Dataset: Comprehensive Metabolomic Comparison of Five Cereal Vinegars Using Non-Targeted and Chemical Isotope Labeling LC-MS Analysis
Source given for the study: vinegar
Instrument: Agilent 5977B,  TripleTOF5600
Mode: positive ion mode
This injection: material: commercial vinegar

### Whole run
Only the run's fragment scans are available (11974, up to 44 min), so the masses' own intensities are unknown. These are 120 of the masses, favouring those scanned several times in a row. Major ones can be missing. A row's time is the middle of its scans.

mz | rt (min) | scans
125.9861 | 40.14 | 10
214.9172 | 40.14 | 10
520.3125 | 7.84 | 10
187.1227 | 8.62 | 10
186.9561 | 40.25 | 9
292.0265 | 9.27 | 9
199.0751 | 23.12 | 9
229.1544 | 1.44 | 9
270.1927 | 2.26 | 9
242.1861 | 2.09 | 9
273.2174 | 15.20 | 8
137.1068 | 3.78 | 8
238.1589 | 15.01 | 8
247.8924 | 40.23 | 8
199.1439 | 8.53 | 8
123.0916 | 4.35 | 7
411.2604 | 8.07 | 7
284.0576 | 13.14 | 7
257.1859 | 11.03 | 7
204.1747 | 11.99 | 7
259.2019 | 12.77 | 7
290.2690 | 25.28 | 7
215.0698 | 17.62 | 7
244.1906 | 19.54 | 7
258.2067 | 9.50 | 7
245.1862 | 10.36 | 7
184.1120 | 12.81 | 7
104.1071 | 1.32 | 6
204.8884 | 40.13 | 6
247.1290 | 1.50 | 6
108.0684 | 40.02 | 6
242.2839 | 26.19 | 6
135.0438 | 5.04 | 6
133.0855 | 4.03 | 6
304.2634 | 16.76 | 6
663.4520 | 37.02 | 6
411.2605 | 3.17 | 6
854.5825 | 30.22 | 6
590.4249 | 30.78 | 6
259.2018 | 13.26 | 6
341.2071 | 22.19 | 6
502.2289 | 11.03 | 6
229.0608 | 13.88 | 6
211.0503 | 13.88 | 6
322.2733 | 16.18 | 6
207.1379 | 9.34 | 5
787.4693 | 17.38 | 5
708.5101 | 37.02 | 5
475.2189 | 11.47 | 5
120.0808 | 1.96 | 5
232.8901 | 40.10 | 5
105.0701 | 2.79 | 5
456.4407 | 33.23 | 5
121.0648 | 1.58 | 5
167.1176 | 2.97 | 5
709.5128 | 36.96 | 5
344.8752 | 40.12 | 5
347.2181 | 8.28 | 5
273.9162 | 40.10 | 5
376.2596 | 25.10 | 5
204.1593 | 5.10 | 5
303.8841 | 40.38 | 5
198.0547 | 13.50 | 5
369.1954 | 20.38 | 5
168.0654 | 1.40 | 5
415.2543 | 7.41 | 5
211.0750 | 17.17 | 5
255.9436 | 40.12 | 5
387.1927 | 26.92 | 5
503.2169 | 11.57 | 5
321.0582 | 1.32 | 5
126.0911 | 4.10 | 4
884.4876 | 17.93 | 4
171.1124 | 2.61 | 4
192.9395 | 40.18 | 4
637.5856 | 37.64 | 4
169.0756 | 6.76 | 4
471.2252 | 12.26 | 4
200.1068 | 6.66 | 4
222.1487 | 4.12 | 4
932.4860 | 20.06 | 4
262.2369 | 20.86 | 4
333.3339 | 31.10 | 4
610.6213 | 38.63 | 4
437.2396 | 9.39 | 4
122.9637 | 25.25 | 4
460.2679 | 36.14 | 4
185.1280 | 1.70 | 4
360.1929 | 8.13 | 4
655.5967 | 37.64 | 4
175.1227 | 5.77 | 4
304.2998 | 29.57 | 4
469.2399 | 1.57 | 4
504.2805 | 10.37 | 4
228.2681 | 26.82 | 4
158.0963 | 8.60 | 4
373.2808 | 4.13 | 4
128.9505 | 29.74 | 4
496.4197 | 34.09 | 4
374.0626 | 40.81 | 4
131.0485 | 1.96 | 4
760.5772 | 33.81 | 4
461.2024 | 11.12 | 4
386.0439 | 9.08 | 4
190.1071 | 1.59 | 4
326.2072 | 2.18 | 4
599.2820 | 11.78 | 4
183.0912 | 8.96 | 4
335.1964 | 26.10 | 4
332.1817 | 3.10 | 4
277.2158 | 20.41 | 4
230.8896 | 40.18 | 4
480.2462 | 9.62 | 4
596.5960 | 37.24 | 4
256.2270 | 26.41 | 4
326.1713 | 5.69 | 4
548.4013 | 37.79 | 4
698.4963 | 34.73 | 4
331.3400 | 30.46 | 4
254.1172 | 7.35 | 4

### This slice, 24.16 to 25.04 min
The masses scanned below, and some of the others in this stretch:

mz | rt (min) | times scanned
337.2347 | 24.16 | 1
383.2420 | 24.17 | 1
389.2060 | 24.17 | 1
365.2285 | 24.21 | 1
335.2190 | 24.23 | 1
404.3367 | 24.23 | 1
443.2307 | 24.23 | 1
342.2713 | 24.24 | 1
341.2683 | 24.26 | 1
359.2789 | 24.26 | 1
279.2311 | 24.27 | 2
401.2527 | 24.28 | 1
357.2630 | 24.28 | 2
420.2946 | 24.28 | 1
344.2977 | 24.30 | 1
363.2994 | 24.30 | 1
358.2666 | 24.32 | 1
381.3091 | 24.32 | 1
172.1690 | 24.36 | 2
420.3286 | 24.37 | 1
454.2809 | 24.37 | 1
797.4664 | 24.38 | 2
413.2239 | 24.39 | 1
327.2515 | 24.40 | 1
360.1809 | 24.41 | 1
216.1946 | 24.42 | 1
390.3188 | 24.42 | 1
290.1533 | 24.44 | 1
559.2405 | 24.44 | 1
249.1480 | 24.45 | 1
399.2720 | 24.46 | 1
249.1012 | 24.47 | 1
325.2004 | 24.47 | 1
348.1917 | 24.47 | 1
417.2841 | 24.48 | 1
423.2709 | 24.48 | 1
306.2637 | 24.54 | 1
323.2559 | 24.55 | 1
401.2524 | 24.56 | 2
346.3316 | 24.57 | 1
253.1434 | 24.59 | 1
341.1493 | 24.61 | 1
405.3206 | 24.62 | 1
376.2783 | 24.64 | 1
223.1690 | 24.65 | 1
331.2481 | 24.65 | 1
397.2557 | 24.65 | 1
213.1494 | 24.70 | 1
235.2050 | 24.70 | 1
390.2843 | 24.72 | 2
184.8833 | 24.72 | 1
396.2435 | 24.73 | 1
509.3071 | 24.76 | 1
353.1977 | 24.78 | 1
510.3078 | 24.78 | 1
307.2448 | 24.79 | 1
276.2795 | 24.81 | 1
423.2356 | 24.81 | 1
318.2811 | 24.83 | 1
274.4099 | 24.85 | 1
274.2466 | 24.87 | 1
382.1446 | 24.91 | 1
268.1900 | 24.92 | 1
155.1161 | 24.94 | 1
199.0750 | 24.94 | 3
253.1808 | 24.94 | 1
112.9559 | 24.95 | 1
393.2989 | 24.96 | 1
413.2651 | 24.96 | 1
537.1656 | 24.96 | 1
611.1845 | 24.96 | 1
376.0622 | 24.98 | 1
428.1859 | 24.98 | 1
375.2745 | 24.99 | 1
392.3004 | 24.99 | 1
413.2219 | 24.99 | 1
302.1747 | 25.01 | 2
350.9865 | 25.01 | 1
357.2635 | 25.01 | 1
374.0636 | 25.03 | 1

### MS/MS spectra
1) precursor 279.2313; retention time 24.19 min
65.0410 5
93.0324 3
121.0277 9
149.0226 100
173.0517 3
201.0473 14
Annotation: Best ion formula, uncertain: C18H31O2+. This spectrum alone may not be enough to confirm it. Some main peaks are unassigned, so the spectrum may be mixed.

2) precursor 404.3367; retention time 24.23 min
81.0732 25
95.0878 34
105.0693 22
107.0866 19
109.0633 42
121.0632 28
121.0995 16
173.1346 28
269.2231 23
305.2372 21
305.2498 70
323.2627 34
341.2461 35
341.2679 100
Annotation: Low-mass fragments fit 107.0866 C8H11+. No confident formula. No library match.

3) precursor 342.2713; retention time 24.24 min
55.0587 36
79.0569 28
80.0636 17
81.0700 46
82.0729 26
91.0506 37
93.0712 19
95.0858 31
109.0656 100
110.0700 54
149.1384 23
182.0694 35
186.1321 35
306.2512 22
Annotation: Precursor loses 2 H2O to 306.2512. Best ion formula, uncertain: C20H37O4+. What was isolated is the M+1 isotope of that ion.

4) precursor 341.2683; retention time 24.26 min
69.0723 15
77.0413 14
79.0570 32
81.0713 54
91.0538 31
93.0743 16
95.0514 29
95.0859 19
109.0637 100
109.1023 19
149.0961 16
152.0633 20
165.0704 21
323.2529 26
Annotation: Best ion formula, uncertain: C20H37O4+.

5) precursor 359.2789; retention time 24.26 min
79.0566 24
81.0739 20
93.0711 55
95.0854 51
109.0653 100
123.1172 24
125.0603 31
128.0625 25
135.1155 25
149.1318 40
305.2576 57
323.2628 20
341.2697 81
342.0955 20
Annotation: Precursor loses H2O to 341.2697. Best ion formula, uncertain: C20H39O5+. Confidence 0.69.

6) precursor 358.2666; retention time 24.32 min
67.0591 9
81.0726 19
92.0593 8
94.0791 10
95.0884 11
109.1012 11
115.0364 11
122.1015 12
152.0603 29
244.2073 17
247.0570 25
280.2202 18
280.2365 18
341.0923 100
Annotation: Precursor loses C6H6 to 280.2202. Composition C20H37O5+; not identified further. What was isolated is the M+1 isotope of that ion.

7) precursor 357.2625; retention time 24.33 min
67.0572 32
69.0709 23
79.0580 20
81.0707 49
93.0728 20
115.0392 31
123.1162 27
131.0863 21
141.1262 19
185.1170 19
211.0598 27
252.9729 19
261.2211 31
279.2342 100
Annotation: Composition C20H37O5+; not identified further. Confidence 0.96.

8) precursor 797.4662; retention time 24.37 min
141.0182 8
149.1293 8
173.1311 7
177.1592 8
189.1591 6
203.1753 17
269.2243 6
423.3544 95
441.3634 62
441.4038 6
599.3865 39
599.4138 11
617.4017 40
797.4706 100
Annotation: Precursor loses C6H12O6 to 617.4017. Best ion formula, uncertain: C42H69O14+. A better scan would help confirm this.

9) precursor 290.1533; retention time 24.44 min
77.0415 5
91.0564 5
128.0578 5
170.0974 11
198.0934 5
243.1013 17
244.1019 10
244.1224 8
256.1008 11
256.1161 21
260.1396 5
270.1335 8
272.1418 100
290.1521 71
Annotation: Best ion formula, uncertain: C20H20NO+. Confidence 0.57.

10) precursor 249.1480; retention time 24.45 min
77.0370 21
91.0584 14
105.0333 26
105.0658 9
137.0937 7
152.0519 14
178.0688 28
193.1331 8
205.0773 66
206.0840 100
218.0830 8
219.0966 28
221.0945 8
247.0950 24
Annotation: C15H21O3+; most likely C15H20O3 as [M+H]+. No structure assigned. Some main peaks are unassigned, so the spectrum may be mixed.

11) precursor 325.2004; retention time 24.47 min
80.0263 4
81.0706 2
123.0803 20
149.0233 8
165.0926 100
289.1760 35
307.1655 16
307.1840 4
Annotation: Best ion formula, uncertain: C18H29O5+. This spectrum alone may not be enough to confirm it.

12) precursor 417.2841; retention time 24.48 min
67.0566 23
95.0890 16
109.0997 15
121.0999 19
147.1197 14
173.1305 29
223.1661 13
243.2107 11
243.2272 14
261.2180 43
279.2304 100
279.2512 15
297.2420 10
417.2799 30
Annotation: [M+H]+ of C22H40O7; a weak lead is Agaric Acid, CCCCCCCCCCCCCCCCC(C(=O)O)C(O)(CC(=O)O)C(=O)O or something close to it. Some main peaks are unassigned, so the spectrum may be mixed.

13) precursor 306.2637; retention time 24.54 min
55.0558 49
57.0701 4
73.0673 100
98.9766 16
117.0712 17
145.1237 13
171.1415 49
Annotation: Low-mass fragments fit 145.1237 C8H17O2+. No confident formula. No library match.

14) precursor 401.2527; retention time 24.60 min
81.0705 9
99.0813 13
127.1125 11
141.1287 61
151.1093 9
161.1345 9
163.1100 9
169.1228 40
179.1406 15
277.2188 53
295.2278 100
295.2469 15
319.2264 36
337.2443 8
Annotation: Best ion formula, uncertain: C21H37O7+. A better scan would help confirm this. Confidence 0.76.

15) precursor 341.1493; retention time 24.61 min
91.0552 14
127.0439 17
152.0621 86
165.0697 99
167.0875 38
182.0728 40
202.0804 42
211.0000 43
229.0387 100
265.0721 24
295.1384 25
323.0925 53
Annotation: Best ion formula, uncertain: C19H21N2O4+. Confidence 0.55.

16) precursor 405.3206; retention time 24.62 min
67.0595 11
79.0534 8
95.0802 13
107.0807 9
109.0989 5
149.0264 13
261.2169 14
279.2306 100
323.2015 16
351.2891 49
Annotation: Precursor loses 3 H2O to 351.2891. Low-mass fragments fit 107.0807 C3H11N2O2+. No confident formula. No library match.

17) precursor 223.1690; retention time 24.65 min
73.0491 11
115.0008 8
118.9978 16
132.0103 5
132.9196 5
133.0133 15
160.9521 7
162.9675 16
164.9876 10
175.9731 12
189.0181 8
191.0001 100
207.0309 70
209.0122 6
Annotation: Best ion formula, uncertain: C14H23O2+. This spectrum alone may not be enough to confirm it. Some main peaks are unassigned, so the spectrum may be mixed.

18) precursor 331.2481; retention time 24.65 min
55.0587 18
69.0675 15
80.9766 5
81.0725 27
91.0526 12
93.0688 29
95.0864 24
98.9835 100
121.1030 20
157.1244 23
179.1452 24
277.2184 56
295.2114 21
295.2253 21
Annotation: Precursor loses 3 H2O to 277.2184. Low-mass fragments fit 95.0864 C7H11+. No confident formula. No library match.

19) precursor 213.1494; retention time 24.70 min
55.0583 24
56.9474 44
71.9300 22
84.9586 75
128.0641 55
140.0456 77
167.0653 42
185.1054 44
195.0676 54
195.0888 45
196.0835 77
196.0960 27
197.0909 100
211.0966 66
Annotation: No confident formula. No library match.

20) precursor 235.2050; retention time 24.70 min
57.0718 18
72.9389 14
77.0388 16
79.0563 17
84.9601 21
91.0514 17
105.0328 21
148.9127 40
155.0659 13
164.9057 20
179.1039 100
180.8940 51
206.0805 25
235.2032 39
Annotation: Low-mass fragments fit 77.0388 C6H5+. No confident formula. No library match.

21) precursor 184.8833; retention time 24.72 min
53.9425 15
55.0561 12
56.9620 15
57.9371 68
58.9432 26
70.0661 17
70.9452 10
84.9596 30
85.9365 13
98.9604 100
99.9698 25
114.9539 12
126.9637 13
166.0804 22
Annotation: Likely inorganic or metal-containing ion. Confidence 0.80.

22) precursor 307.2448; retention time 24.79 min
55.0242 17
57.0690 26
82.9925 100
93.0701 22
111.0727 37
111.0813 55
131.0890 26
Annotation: Low-mass fragments fit 93.0701 C7H9+, 57.0690 C4H9+. No confident formula. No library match.

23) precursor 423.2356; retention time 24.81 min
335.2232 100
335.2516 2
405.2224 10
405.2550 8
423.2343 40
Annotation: Best ion formula, uncertain: C21H36NaO7+. Confidence 0.64.

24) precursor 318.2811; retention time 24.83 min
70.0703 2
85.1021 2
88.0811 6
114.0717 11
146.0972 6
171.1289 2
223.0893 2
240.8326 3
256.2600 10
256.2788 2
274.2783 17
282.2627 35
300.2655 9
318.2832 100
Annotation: Low-mass fragments fit 146.0972 C10H12N+, 85.1021 C6H13+. No confident formula. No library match.

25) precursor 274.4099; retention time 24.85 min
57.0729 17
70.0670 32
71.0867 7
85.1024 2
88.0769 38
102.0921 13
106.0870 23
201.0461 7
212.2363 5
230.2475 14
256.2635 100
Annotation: Low-mass fragments fit 71.0867 C5H11+. No confident formula. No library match.

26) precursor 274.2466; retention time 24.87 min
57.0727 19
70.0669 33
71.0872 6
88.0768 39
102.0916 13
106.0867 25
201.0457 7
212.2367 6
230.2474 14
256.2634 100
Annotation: No confident formula. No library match.

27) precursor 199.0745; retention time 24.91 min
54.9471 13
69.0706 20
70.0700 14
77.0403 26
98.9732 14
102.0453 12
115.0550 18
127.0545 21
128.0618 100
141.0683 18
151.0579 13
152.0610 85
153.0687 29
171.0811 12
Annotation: Precursor loses CO to 171.0811, CH2O2 to 153.0687. Best ion formula, uncertain: C13H11O2+. This spectrum alone may not be enough to confirm it.

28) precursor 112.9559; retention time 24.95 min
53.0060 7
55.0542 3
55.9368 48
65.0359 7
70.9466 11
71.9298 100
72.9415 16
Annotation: Likely inorganic or metal-containing ion. Confidence 0.80.

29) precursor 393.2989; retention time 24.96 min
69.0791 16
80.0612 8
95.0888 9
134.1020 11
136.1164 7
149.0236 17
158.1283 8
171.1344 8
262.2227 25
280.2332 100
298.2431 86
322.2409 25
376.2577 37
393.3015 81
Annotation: Low-mass fragments fit 158.1283 C7H16N3O+. No confident formula. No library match.

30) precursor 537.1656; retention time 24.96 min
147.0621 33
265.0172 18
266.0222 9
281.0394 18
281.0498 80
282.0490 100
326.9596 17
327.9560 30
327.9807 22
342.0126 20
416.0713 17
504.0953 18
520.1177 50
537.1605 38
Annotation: Likely siloxane background ion. Confidence 0.95.

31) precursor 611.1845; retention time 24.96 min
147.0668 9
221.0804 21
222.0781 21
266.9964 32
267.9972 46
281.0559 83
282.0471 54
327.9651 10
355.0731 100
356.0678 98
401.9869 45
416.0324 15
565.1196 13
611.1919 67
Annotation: Likely siloxane background ion. Confidence 0.95.

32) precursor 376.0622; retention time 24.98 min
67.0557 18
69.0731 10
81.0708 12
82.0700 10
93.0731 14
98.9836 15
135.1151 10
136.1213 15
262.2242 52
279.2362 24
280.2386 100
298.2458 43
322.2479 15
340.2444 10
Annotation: Low-mass fragments fit 81.0708 C6H9+. No confident formula. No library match.

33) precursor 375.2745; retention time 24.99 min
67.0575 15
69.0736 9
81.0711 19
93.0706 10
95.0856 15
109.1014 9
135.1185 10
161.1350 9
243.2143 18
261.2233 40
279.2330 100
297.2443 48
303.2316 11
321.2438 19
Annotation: C20H39O6+; most likely C20H38O6 as [M+H]+. No structure assigned. Confidence 0.98. Likely class: Fatty Acyls.

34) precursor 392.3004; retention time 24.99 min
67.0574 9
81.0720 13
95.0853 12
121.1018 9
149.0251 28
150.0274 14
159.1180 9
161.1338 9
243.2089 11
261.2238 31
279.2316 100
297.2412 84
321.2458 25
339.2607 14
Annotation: C20H42NO6+; most likely C20H38O6 as [M+NH4]+. No structure assigned. Confidence 0.97.

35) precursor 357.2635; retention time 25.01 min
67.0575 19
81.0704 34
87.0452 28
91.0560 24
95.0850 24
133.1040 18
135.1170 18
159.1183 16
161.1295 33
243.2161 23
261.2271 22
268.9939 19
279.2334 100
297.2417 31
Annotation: Composition C20H37O5+; not identified further. Another ion of the same compound would help confirm this. Confidence 0.94.

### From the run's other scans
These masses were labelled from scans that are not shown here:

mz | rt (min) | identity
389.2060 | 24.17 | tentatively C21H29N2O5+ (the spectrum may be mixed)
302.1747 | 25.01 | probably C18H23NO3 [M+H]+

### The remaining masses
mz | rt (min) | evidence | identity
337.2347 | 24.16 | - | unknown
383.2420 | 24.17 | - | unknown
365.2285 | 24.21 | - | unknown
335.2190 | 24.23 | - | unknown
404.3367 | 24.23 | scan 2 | unknown
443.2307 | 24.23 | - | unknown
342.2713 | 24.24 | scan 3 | perhaps an isotope peak of C20H37O4+
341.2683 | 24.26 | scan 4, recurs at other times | tentatively C20H37O4+ (perhaps background, or a peak's tail)
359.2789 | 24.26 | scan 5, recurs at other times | tentatively C20H39O5+ (perhaps background, or a peak's tail)
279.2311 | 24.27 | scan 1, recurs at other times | tentatively C18H31O2+ (the spectrum may be mixed) (perhaps background, or a peak's tail)
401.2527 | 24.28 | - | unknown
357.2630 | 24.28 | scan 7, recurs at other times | C20H37O5+ (perhaps background, or a peak's tail)
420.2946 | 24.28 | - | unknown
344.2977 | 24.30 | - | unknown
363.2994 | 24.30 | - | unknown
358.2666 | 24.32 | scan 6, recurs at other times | perhaps an isotope peak of C20H37O5+ (perhaps background, or a peak's tail)
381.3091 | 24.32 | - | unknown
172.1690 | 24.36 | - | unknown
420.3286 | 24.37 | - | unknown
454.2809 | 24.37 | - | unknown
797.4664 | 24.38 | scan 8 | tentatively C42H69O14+
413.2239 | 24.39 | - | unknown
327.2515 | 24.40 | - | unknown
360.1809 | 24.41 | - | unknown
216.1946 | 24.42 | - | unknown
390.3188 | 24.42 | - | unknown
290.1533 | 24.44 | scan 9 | tentatively C20H20NO+
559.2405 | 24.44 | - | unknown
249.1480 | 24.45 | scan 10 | probably C15H20O3 [M+H]+ (the spectrum may be mixed)
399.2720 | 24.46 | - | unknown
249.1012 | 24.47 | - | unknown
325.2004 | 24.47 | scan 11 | tentatively C18H29O5+
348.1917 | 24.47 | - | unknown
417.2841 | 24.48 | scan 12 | tentatively Agaric Acid or an isomer, C22H40O7 [M+H]+ (the spectrum may be mixed)
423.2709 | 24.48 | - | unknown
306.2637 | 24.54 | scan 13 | unknown
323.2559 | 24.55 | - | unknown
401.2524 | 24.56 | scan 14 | tentatively C21H37O7+
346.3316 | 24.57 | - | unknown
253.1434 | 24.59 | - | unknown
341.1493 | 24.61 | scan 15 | tentatively C19H21N2O4+
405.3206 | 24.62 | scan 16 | unknown
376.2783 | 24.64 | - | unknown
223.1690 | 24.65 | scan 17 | tentatively C14H23O2+ (the spectrum may be mixed)
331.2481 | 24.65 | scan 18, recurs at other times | unknown (perhaps background, or a peak's tail)
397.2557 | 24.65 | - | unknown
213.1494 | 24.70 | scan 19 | unknown
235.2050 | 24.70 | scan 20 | unknown
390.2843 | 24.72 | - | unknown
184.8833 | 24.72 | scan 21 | probably an inorganic or metal-containing ion
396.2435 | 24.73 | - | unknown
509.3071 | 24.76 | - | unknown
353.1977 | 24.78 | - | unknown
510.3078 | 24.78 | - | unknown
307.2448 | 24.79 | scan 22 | unknown
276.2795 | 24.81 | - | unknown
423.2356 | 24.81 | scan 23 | tentatively C21H36NaO7+
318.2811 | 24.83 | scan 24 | unknown
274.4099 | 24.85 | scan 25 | unknown
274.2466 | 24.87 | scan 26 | unknown
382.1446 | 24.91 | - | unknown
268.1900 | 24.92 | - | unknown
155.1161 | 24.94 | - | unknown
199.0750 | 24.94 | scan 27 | tentatively C13H11O2+
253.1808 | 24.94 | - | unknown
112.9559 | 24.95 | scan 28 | probably an inorganic or metal-containing ion
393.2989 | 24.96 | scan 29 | unknown
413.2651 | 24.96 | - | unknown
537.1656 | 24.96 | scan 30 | probably a siloxane background ion
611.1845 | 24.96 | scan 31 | probably a siloxane background ion
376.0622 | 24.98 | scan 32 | unknown
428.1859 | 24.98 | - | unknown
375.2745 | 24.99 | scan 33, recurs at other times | probably C20H38O6 [M+H]+ (perhaps background, or a peak's tail)
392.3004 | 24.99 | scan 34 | probably C20H38O6 [M+NH4]+
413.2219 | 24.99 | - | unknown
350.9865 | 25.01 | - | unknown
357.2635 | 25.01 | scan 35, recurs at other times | probably C20H37O5+ (perhaps background, or a peak's tail)
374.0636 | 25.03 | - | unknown